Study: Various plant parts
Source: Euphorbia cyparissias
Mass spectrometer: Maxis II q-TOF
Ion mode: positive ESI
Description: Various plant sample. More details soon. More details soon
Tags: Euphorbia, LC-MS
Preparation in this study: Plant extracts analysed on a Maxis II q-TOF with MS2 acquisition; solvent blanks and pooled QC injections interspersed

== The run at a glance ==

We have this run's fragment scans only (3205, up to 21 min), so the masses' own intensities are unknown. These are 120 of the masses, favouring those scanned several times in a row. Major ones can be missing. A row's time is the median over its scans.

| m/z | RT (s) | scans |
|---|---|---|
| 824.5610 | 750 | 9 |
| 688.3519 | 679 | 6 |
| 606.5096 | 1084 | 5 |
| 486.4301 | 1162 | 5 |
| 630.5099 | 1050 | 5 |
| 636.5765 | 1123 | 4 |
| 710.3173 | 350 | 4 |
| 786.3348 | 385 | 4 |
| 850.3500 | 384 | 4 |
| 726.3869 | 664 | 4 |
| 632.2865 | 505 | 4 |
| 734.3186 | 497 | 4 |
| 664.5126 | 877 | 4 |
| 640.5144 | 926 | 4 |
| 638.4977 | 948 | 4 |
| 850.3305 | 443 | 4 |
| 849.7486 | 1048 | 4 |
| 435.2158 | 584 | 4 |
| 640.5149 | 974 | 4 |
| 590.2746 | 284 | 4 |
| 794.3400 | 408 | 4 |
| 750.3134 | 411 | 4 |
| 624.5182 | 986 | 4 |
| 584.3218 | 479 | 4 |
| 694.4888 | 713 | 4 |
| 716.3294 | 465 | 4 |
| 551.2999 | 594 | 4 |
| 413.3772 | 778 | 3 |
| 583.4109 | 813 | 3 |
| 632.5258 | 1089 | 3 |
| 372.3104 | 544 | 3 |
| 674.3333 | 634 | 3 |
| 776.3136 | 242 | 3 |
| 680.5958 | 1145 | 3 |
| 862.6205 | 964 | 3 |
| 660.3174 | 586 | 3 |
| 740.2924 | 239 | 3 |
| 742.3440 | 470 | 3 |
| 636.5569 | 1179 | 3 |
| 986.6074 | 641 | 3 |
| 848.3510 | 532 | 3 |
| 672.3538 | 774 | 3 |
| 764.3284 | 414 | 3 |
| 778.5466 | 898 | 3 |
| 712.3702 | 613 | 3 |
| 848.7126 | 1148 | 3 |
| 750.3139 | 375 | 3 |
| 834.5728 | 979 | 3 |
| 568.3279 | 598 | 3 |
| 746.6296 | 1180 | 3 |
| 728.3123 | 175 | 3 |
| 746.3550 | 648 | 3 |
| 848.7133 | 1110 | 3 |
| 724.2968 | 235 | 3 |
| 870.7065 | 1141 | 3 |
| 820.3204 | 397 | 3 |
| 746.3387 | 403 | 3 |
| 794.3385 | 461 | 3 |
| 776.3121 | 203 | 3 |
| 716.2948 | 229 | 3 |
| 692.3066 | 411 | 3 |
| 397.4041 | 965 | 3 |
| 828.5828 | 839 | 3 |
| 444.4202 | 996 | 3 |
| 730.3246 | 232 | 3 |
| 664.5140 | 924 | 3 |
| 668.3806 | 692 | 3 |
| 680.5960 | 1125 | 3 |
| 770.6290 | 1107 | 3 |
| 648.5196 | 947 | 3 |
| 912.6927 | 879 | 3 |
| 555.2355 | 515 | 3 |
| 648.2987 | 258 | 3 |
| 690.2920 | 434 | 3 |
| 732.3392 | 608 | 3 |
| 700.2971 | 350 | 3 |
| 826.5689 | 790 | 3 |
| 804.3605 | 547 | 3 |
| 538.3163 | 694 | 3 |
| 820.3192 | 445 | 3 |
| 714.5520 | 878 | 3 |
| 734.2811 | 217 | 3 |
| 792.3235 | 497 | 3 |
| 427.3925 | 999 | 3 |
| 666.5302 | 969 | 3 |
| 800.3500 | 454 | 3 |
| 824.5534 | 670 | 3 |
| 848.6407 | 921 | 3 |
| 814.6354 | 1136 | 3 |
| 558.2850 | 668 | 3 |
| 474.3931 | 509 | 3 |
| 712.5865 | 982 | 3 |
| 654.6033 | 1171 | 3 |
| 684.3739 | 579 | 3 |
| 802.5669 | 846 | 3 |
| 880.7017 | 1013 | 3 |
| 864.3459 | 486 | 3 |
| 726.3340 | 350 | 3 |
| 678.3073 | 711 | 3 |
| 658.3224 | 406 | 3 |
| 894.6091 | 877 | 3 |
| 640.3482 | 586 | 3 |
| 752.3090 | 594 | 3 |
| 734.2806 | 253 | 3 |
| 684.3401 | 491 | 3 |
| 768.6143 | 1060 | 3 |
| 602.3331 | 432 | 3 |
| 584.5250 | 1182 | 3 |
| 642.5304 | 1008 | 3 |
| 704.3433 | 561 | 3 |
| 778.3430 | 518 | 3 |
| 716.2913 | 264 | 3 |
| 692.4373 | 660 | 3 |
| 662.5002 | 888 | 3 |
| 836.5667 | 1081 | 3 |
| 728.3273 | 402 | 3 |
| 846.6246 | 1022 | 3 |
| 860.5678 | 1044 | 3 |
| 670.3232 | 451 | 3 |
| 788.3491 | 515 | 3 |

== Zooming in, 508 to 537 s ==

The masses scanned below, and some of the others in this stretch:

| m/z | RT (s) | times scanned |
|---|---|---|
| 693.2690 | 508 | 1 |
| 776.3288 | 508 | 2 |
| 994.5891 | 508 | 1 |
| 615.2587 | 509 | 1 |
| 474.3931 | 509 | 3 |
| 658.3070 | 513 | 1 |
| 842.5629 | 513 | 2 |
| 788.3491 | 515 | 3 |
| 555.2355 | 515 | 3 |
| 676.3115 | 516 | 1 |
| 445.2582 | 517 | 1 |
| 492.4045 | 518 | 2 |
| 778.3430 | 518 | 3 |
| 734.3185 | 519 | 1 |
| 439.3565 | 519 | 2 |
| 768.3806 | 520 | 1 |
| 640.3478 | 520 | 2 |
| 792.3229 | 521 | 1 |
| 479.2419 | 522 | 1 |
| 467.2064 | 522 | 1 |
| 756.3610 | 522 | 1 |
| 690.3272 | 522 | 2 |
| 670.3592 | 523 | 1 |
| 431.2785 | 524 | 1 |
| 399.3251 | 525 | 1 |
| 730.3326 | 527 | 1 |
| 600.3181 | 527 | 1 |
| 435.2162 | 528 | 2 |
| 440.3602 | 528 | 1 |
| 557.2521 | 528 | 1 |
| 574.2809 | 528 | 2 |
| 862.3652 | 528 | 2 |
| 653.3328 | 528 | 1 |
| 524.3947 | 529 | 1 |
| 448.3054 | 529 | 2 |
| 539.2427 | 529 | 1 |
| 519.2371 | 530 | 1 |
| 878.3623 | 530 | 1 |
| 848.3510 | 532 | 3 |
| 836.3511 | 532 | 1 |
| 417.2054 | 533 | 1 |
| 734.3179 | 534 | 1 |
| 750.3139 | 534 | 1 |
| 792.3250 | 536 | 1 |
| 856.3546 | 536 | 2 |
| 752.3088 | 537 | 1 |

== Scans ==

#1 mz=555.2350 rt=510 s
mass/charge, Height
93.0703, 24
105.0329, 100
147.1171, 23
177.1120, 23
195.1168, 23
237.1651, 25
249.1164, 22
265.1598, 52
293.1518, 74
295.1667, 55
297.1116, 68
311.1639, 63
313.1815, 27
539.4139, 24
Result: Low-mass fragments fit 147.1171 C11H15+, 93.0703 C7H9+.

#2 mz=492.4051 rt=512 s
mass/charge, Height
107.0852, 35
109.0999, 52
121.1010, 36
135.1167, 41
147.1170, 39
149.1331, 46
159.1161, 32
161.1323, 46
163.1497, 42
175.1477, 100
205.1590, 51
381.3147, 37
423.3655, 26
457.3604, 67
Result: Ion C30H54NO4+, likely [M+NH4]+ of C30H50O4; structure open. Confidence 0.89.
Peak formulas, by exact mass: 381.3147: C27H41O+ | 205.1590: C14H21O+ | 175.1477: C13H19+ | 161.1323: C12H17+ | 159.1161: C12H15+ | 149.1331: C11H17+ | 147.1170: C11H15+ | 135.1167: C10H15+ | 121.1010: C9H13+ | 109.0999: C8H13+ | 107.0852: C8H11+

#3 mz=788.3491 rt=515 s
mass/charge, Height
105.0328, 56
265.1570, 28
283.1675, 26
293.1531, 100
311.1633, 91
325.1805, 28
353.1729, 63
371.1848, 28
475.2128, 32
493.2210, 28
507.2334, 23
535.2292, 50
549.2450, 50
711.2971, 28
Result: Ion formula C40H54NO15+; adduct and structure open. Confidence 0.98.
Peak formulas, by exact mass: 711.2971: C38H47O13+ (loss of C2H7NO2) | 549.2450: C32H37O8+ | 535.2292: C31H35O8+ | 507.2334: C22H37NO12+• | 493.2210: C29H33O7+ | 475.2128: C29H31O6+ | 371.1848: C22H27O5+ | 353.1729: C22H25O4+ | 325.1805: C21H25O3+ | 311.1633: C20H23O3+ | 293.1531: C20H21O2+ | 283.1675: C19H23O2+ | 265.1570: C19H21O+ | 105.0328: C7H5O+

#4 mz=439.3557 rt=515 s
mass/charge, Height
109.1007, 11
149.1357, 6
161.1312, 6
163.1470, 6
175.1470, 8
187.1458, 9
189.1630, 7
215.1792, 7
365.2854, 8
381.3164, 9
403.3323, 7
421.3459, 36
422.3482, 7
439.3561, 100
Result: Ion formula C30H47O2+; adduct and structure open. Confidence 0.99.
Peak formulas, by exact mass: 439.3561: C30H47O2+ precursor | 421.3459: C30H45O+ (loss of H2O) | 381.3164: C27H41O+ (loss of C3H6O) | 365.2854: C26H37O+ (loss of C4H10O) | 215.1792: C16H23+ | 189.1630: C14H21+ | 175.1470: C13H19+ | 163.1470: C12H19+ | 161.1312: C12H17+ | 109.1007: C8H13+

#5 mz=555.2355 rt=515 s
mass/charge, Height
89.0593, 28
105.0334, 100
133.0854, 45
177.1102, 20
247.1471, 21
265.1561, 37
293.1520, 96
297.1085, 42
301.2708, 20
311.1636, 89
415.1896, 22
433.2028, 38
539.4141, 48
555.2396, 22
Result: Ion formula probably C34H35O7+. Confidence 0.51.
Peak formulas, by exact mass: 555.2396: C34H35O7+ precursor | 433.2028: C27H29O5+ (loss of C7H6O2) | 415.1896: C27H27O4+ (loss of C7H8O3) | 311.1636: C20H23O3+ | 293.1520: C20H21O2+ | 247.1471: C19H19+ | 105.0334: C7H5O+

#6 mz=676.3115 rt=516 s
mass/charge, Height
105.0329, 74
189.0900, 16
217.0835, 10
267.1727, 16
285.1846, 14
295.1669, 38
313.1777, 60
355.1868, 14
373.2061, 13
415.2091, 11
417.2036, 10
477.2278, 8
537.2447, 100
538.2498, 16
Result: Ion C38H46NO10+, likely [M+NH4]+ of C38H42O10; structure open. Confidence 0.99.
Peak formulas, by exact mass: 537.2447: C31H37O8+ (loss of C7H9NO2) | 477.2278: C29H33O6+ (loss of C9H13NO4) | 417.2036: C27H29O4+ | 415.2091: C24H31O6+ | 373.2061: C15H33O10+ | 313.1777: C20H25O3+ | 295.1669: C20H23O2+ | 285.1846: C19H25O2+ | 267.1727: C19H23O+ | 189.0900: C12H13O2+ | 105.0329: C7H5O+

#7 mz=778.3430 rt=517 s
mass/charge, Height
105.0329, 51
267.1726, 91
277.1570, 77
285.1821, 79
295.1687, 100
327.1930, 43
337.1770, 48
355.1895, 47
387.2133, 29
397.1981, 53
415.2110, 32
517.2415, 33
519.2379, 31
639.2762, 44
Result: Ion C42H52NO13+, likely [M+NH4]+ of C42H48O13; structure open. Confidence 0.99.
Peak formulas, by exact mass: 639.2762: C35H43O11+ (loss of C7H9NO2) | 519.2379: C31H35O7+ | 517.2415: C28H37O9+ | 415.2110: C24H31O6+ | 387.2133: C30H27+ | 355.1895: C22H27O4+ | 327.1930: C21H27O3+ | 295.1687: C20H23O2+ | 277.1570: C20H21O+ | 267.1726: C19H23O+ | 105.0329: C7H5O+

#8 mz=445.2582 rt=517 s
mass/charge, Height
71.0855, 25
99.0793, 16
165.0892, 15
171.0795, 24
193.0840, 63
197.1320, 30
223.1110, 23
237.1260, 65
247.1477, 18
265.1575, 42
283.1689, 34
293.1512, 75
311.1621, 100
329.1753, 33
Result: Ion formula C26H37O6+; adduct and structure open. Confidence 0.98.
Peak formulas, by exact mass: 329.1753: C20H25O4+ (loss of C6H12O2) | 311.1621: C20H23O3+ (loss of C6H14O3) | 283.1689: C19H23O2+ (loss of C7H14O4) | 265.1575: C19H21O+ (loss of C7H16O5) | 237.1260: C17H17O+ | 223.1110: C16H15O+ | 197.1320: C15H17+ | 171.0795: C12H11O+ | 99.0793: C6H11O+ | 71.0855: C5H11+

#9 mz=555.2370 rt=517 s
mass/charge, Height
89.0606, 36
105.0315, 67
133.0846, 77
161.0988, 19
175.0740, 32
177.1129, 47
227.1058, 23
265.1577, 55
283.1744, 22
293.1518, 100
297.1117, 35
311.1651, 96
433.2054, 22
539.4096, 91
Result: Ion formula probably C34H35O7+. Confidence 0.51.
Peak formulas, by exact mass: 311.1651: C20H23O3+ | 297.1117: C18H17O4+ | 293.1518: C20H21O2+ | 265.1577: C19H21O+ | 227.1058: C15H15O2+ | 175.0740: C11H11O2+

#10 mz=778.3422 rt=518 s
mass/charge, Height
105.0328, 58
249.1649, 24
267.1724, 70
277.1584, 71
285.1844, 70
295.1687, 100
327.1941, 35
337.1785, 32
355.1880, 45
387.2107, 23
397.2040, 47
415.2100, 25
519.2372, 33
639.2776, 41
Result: Ion formula C42H52NO13+; adduct and structure open. Confidence 1.00.
Peak formulas, by exact mass: 639.2776: C35H43O11+ (loss of C7H9NO2) | 519.2372: C31H35O7+ | 415.2100: C24H31O6+ | 387.2107: C30H27+ | 355.1880: C22H27O4+ | 337.1785: C22H25O3+ | 327.1941: C21H27O3+ | 295.1687: C20H23O2+ | 285.1844: C19H25O2+ | 277.1584: C20H21O+ | 267.1724: C19H23O+ | 249.1649: C19H21+ | 105.0328: C7H5O+

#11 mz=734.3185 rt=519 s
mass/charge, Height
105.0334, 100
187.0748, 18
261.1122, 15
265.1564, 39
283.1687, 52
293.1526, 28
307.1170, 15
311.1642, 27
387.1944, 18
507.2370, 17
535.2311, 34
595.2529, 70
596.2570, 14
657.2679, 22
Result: Ion formula probably C40H48NO12+. Confidence 0.53.
Peak formulas, by exact mass: 657.2679: C38H41O10+ (loss of C2H7NO2) | 595.2529: C33H39O10+ (loss of C7H9NO2) | 535.2311: C31H35O8+ (loss of C9H13NO4) | 507.2370: C30H35O7+ | 387.1944: C26H27O3+ | 311.1642: C20H23O3+ | 307.1170: C16H19O6+ | 293.1526: C20H21O2+ | 283.1687: C19H23O2+ | 261.1122: C15H17O4+ | 187.0748: C12H11O2+ | 105.0334: C7H5O+

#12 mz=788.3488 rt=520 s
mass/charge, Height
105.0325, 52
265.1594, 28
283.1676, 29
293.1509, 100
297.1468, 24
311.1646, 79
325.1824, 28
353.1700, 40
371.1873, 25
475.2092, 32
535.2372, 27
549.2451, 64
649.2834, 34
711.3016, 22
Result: Ion formula C40H54NO15+; adduct and structure open. Confidence 0.98.
Peak formulas, by exact mass: 711.3016: C38H47O13+ (loss of C2H7NO2) | 649.2834: C33H45O13+ (loss of C7H9NO2) | 549.2451: C32H37O8+ | 535.2372: C24H39O13+ | 475.2092: C29H31O6+ | 371.1873: C22H27O5+ | 311.1646: C20H23O3+ | 297.1468: C19H21O3+ | 283.1676: C19H23O2+ | 265.1594: C19H21O+ | 105.0325: C7H5O+

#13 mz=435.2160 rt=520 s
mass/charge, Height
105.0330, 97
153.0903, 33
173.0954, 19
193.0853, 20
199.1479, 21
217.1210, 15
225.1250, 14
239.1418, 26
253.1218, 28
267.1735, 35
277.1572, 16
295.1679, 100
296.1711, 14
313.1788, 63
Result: Ion formula C27H31O5+; adduct and structure open. Confidence 0.98.
Peak formulas, by exact mass: 313.1788: C20H25O3+ (loss of C7H6O2) | 295.1679: C20H23O2+ (loss of C7H8O3) | 277.1572: C20H21O+ (loss of C7H10O4) | 267.1735: C19H23O+ (loss of C8H8O4) | 253.1218: C17H17O2+ (loss of C10H14O3) | 239.1418: C17H19O+ (loss of C10H12O4) | 217.1210: C14H17O2+ | 199.1479: C15H19+ | 193.0853: C11H13O3+ | 173.0954: C12H13O+ | 153.0903: C9H13O2+ | 105.0330: C7H5O+

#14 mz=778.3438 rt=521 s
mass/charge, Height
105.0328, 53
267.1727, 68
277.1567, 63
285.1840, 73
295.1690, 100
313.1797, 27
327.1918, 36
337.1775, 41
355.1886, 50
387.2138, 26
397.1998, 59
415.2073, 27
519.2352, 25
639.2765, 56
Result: Ion formula C42H52NO13+; adduct and structure open. Confidence 1.00.
Peak formulas, by exact mass: 639.2765: C35H43O11+ (loss of C7H9NO2) | 519.2352: C31H35O7+ | 415.2073: C31H27O+ | 397.1998: C24H29O5+ | 355.1886: C22H27O4+ | 337.1775: C22H25O3+ | 313.1797: C20H25O3+ | 295.1690: C20H23O2+ | 285.1840: C19H25O2+ | 277.1567: C20H21O+ | 267.1727: C19H23O+ | 105.0328: C7H5O+

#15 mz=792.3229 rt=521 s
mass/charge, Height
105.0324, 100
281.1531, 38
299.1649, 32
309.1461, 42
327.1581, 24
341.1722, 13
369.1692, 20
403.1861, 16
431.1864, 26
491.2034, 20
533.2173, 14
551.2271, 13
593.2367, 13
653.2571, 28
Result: Ion C42H50NO14+, likely [M+NH4]+ of C42H46O14; structure open. Confidence 0.95. Class: Prenol lipids.
Peak formulas, by exact mass: 653.2571: C35H41O12+ (loss of C7H9NO2) | 593.2367: C33H37O10+ (loss of C9H13NO4) | 551.2271: C31H35O9+ | 533.2173: C31H33O8+ | 491.2034: C29H31O7+ | 431.1864: C27H27O5+ | 403.1861: C18H29NO9+• | 369.1692: C22H25O5+ | 341.1722: C21H25O4+ | 327.1581: C20H23O4+ | 309.1461: C20H21O3+ | 299.1649: C19H23O3+ | 281.1531: C19H21O2+ | 105.0324: C7H5O+

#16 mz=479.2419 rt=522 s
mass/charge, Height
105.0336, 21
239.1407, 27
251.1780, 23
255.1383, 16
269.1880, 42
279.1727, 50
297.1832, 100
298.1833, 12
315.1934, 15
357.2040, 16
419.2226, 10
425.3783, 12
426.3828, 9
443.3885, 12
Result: Ion formula C29H35O6+; adduct and structure open. Confidence 0.97.
Candidates for C29H34O6 [M+H]+, with the chance of each: CC(=O)OC1C(C)=CC23C(=O)C(C=C(C)C(OC(=O)c4ccccc4)C12O)C1C(CC3C)C1(C)C: 7% | CC(=O)OC1C(C)=CC2(OC(=O)c3ccccc3)C(=O)C(C)=CC3C(CCC4(C)OC4C12)C3(C)C: 5% | other: 88%
Peak formulas, by exact mass: 419.2226: C27H31O4+ (loss of C2H4O2) | 357.2040: C22H29O4+ (loss of C7H6O2) | 315.1934: C20H27O3+ (loss of C9H8O3) | 297.1832: C20H25O2+ (loss of C9H10O4) | 279.1727: C20H23O+ | 269.1880: C19H25O+ | 255.1383: C17H19O2+ | 251.1780: C19H23+ | 105.0336: C7H5O+

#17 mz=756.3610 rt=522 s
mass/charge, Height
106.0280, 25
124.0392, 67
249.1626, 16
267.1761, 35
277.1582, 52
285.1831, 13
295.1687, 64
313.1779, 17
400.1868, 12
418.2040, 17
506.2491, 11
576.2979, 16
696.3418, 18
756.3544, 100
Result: Losses from the precursor: C2H4O2 to 696.3418, C6H12O6 to 576.2979. Tentative formulas, best first: C40H54NO13+, score 0.09.

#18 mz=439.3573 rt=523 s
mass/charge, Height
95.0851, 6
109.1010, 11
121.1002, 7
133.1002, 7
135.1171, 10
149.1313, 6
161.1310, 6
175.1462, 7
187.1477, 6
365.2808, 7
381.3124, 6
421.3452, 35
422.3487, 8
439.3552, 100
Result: Ion formula C30H47O2+; adduct and structure open. Confidence 0.99.
Peak formulas, by exact mass: 439.3552: C30H47O2+ precursor | 421.3452: C30H45O+ (loss of H2O) | 381.3124: C27H41O+ (loss of C3H6O) | 187.1477: C14H19+ | 149.1313: C11H17+ | 135.1171: C10H15+ | 133.1002: C10H13+ | 121.1002: C9H13+ | 109.1010: C8H13+ | 95.0851: C7H11+

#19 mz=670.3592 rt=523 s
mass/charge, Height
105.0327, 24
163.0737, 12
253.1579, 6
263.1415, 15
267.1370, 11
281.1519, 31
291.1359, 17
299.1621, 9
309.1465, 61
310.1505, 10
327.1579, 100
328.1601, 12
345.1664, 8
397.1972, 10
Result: Ion formula probably C37H52NO10+. Confidence 0.58. Class: Prenol lipids.
Peak formulas, by exact mass: 345.1664: C27H21+ | 327.1579: C20H23O4+ | 309.1465: C20H21O3+ | 299.1621: C19H23O3+ | 291.1359: C20H19O2+ | 281.1519: C19H21O2+ | 267.1370: C18H19O2+ | 263.1415: C19H19O+ | 253.1579: C18H21O+ | 105.0327: C7H5O+

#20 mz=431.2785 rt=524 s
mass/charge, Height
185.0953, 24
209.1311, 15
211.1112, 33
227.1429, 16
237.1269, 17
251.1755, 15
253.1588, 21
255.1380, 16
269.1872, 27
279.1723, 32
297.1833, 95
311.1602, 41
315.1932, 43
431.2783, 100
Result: Ion formula probably C26H39O5+. Confidence 0.71.
Peak formulas, by exact mass: 431.2783: C26H39O5+ precursor | 315.1932: C20H27O3+ (loss of C6H12O2) | 297.1833: C20H25O2+ (loss of C6H14O3) | 255.1380: C17H19O2+ (loss of C9H20O3) | 253.1588: C18H21O+ (loss of C8H18O4) | 237.1269: C17H17O+ | 227.1429: C16H19O+ | 211.1112: C15H15O+ | 209.1311: C16H17+ | 185.0953: C13H13O+

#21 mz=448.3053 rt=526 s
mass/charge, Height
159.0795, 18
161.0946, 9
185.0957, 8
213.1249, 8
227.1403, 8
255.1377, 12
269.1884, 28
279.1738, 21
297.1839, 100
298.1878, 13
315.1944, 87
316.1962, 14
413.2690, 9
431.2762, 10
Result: Ion C26H42NO5+, likely [M+NH4]+ of C26H38O5; structure open. Much of the strong signal is not assigned to this ion.

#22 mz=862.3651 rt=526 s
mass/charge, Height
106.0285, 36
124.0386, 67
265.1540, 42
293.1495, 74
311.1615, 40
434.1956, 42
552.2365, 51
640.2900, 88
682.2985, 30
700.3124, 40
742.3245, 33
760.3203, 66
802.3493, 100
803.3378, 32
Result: Losses from the precursor: C2H4O2 to 802.3493, C6H10O5 to 700.3124, C6H12O6 to 682.2985.

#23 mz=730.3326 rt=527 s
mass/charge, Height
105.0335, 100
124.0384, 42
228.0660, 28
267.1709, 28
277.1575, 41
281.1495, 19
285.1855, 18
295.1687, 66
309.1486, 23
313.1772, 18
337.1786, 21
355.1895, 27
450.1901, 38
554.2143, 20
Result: Tentative formulas, best first: C40H48N3O10+, score 0.14.

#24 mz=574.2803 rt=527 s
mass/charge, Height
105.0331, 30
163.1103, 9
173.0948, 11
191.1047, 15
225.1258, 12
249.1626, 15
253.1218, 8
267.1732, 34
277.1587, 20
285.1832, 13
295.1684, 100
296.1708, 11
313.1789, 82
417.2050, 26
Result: Tentatively Ingenol 3,20-dibenzoate, CC1=CC23C(=O)C(C=C(COC(=O)c4ccccc4)C(O)C2(O)C1OC(=O)c1ccccc1)C1C(CC3C)C1(C)C or a related isomer (C34H36O7, [M+NH4]+). Confidence 0.50. Class: Prenol lipids.
Candidates for C34H36O7 [M+NH4]+, with the chance of each: Ingenol 3,20-dibenzoate, CC1=CC23C(=O)C(C=C(COC(=O)c4ccccc4)C(O)C2(O)C1OC(=O)c1ccccc1)C1C(CC3C)C1(C)C: 11% | other: 89%
Peak formulas, by exact mass: 417.2050: C27H29O4+ (loss of C7H11NO3) | 313.1789: C20H25O3+ | 295.1684: C20H23O2+ | 285.1832: C19H25O2+ | 277.1587: C20H21O+ | 267.1732: C19H23O+ | 253.1218: C17H17O2+ | 249.1626: C19H21+ | 225.1258: C16H17O+ | 173.0948: C12H13O+ | 105.0331: C7H5O+

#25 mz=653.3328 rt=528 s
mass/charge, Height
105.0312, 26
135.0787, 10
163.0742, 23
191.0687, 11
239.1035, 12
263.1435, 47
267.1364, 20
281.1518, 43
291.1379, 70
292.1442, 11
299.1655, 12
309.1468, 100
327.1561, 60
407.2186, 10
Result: Ion formula probably C37H49O10+. Confidence 0.76. Class: Prenol lipids.
Peak formulas, by exact mass: 407.2186: C26H31O4+ | 309.1468: C20H21O3+ | 299.1655: C19H23O3+ | 291.1379: C20H19O2+ | 281.1518: C19H21O2+ | 267.1364: C18H19O2+ | 263.1435: C19H19O+ | 163.0742: C10H11O2+

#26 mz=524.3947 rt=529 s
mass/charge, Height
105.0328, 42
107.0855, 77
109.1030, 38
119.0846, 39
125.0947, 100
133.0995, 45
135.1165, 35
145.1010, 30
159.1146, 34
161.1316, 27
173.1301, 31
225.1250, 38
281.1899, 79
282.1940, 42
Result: Ion C30H54NO6+, likely [M+NH4]+ of C30H50O6; structure open.

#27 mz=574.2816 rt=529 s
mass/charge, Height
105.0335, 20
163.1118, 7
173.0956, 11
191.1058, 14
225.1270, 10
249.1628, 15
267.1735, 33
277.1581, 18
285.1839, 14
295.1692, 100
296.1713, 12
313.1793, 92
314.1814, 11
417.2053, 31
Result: Tentatively Ingenol 3,20-dibenzoate, CC1=CC23C(=O)C(C=C(COC(=O)c4ccccc4)C(O)C2(O)C1OC(=O)c1ccccc1)C1C(CC3C)C1(C)C or a related isomer (C34H36O7, [M+NH4]+). Confidence 0.50. Class: Prenol lipids.
Candidates for C34H36O7 [M+NH4]+, with the chance of each: Ingenol 3,20-dibenzoate, CC1=CC23C(=O)C(C=C(COC(=O)c4ccccc4)C(O)C2(O)C1OC(=O)c1ccccc1)C1C(CC3C)C1(C)C: 11% | other: 89%
Peak formulas, by exact mass: 417.2053: C27H29O4+ (loss of C7H11NO3) | 313.1793: C20H25O3+ | 295.1692: C20H23O2+ | 285.1839: C19H25O2+ | 277.1581: C20H21O+ | 267.1735: C19H23O+ | 249.1628: C19H21+ | 225.1270: C16H17O+ | 191.1058: C12H15O2+ | 173.0956: C12H13O+ | 163.1118: C11H15O+ | 105.0335: C7H5O+

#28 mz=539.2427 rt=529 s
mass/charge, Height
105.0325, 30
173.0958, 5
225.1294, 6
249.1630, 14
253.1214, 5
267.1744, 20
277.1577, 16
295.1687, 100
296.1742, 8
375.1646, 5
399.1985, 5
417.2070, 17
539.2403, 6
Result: Appears at about the same time as scan 24, and together they fit one molecule, C34H36O7, as [M+NH4]+ there and [M+H-H2O]+ here. Tentatively Ingenol 3,20-dibenzoate, CC1=CC23C(=O)C(C=C(COC(=O)c4ccccc4)C(O)C2(O)C1OC(=O)c1ccccc1)C1C(CC3C)C1(C)C or a related isomer (C34H36O7, [M+H-H2O]+). Confidence 0.50. Class: Prenol lipids.
Candidates for C34H36O7 [M+H-H2O]+, with the chance of each: Ingenol 3,20-dibenzoate, CC1=CC23C(=O)C(C=C(COC(=O)c4ccccc4)C(O)C2(O)C1OC(=O)c1ccccc1)C1C(CC3C)C1(C)C: 16% | CC1=CC23C(=O)C(C=C(CO)C(O)C2(OC(=O)c2ccccc2)C1OC(=O)c1ccccc1)C1C(CC3C)C1(C)C: 6% | CC1=CC23C(=O)C(C=C(C)C(OC(=O)c4ccccc4)C2(O)C1O)C1C(CC3C)C1(C)COC(=O)c1ccccc1: 3% | other: 75%
Peak formulas, by exact mass: 539.2403: C34H35O6+ precursor | 417.2070: C27H29O4+ (loss of C7H6O2) | 399.1985: C27H27O3+ (loss of C7H8O3) | 295.1687: C20H23O2+ | 277.1577: C20H21O+ | 267.1744: C19H23O+ | 253.1214: C17H17O2+ | 249.1630: C19H21+ | 173.0958: C12H13O+ | 105.0325: C7H5O+

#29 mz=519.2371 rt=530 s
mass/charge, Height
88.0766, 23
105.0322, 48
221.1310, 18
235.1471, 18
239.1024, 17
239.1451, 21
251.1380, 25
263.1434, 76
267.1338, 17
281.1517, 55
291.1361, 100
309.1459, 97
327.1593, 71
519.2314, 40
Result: Ion formula probably C31H35O7+. Confidence 0.60.
Peak formulas, by exact mass: 327.1593: C20H23O4+ (loss of C11H12O3) | 291.1361: C20H19O2+ | 281.1517: C19H21O2+ | 263.1434: C19H19O+ | 235.1471: C18H19+ | 221.1310: C17H17+ | 105.0322: C7H5O+

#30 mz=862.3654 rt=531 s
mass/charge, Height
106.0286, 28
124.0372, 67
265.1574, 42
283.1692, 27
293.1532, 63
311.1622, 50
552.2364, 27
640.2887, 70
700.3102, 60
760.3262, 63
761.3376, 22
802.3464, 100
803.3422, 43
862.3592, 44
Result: Losses from the precursor: C2H4O2 to 802.3464, C6H10O5 to 700.3102.

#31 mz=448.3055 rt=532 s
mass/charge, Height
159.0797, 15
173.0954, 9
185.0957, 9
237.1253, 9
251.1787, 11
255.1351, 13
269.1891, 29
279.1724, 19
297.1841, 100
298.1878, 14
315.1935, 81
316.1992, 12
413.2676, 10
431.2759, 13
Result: Ion C26H42NO5+, likely [M+NH4]+ of C26H38O5; structure open. Much of the strong signal is not assigned to this ion.

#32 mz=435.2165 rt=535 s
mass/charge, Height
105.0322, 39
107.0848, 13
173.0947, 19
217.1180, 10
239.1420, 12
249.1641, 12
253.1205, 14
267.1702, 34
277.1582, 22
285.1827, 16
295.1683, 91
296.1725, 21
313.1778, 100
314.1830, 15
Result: Ion formula C27H31O5+; adduct and structure open. Confidence 0.98.
Peak formulas, by exact mass: 313.1778: C20H25O3+ (loss of C7H6O2) | 295.1683: C20H23O2+ (loss of C7H8O3) | 285.1827: C19H25O2+ (loss of C8H6O3) | 277.1582: C20H21O+ (loss of C7H10O4) | 253.1205: C17H17O2+ (loss of C10H14O3) | 249.1641: C19H21+ (loss of C8H10O5) | 239.1420: C17H19O+ (loss of C10H12O4) | 173.0947: C12H13O+ | 107.0848: C8H11+ | 105.0322: C7H5O+

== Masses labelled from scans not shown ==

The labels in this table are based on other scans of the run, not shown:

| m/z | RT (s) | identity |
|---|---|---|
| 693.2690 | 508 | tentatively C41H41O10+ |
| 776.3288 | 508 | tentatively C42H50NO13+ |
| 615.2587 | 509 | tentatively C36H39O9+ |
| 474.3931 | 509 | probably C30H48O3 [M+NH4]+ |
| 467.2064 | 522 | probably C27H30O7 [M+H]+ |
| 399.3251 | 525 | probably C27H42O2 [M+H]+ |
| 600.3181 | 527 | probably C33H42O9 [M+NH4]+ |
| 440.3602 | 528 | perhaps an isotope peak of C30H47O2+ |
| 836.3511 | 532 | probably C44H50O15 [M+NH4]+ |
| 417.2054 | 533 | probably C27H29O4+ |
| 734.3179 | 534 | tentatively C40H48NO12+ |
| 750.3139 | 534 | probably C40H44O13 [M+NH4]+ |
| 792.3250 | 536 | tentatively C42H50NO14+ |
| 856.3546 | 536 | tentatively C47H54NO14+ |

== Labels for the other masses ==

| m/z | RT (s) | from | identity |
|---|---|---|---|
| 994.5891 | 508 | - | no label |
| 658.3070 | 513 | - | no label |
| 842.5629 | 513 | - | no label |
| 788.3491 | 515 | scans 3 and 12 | C40H54NO15+ |
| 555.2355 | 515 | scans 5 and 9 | tentatively C34H35O7+ |
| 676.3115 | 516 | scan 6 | probably C38H42O10 [M+NH4]+ |
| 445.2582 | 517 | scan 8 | C26H37O6+ |
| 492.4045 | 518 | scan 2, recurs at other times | probably C30H50O4 [M+NH4]+ (perhaps background, or a peak's tail) |
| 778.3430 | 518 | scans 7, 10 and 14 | probably C42H48O13 [M+NH4]+ |
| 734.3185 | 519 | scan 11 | tentatively C40H48NO12+ |
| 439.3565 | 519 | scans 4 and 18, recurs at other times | C30H47O2+ (perhaps background, or a peak's tail) |
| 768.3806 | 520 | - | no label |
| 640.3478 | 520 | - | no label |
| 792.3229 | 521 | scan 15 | probably C42H46O14 [M+NH4]+ |
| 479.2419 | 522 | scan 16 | C29H35O6+ |
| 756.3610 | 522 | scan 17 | no label |
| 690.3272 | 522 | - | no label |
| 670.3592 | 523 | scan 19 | tentatively C37H52NO10+ |
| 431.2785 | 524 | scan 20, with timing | probably [M+H]+ of the molecule that gives 448.3054 (C26H38O5) |
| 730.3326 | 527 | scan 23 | no label |
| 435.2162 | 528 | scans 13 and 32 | C27H31O5+ |
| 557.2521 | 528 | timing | probably [M+H]+ of the molecule that gives 574.2809 (tentatively Ingenol 3,20-dibenzoate or an isomer) |
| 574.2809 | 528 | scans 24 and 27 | tentatively Ingenol 3,20-dibenzoate or an isomer, C34H36O7 [M+NH4]+ |
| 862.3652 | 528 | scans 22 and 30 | no label |
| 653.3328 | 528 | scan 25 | tentatively C37H49O10+ |
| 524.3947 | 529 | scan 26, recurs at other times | probably C30H50O6 [M+NH4]+ (perhaps background, or a peak's tail) |
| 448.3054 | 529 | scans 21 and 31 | probably C26H38O5 [M+NH4]+ (the spectrum may be mixed) |
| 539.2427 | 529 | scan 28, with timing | probably [M+H-H2O]+ of the molecule that gives 574.2809 (tentatively Ingenol 3,20-dibenzoate or an isomer) |
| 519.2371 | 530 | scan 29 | tentatively C31H35O7+ |
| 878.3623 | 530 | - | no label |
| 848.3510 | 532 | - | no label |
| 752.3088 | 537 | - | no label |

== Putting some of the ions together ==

- At 528 s, 3 masses probably come from one molecule, tentatively Ingenol 3,20-dibenzoate or an isomer (C34H36O7): 574.2809 [M+NH4]+, 557.2521 [M+H]+ and 539.2427 [M+H-H2O]+.
- At 529 s, 2 masses probably come from one molecule, C26H38O5: 448.3054 [M+NH4]+ and 431.2785 [M+H]+.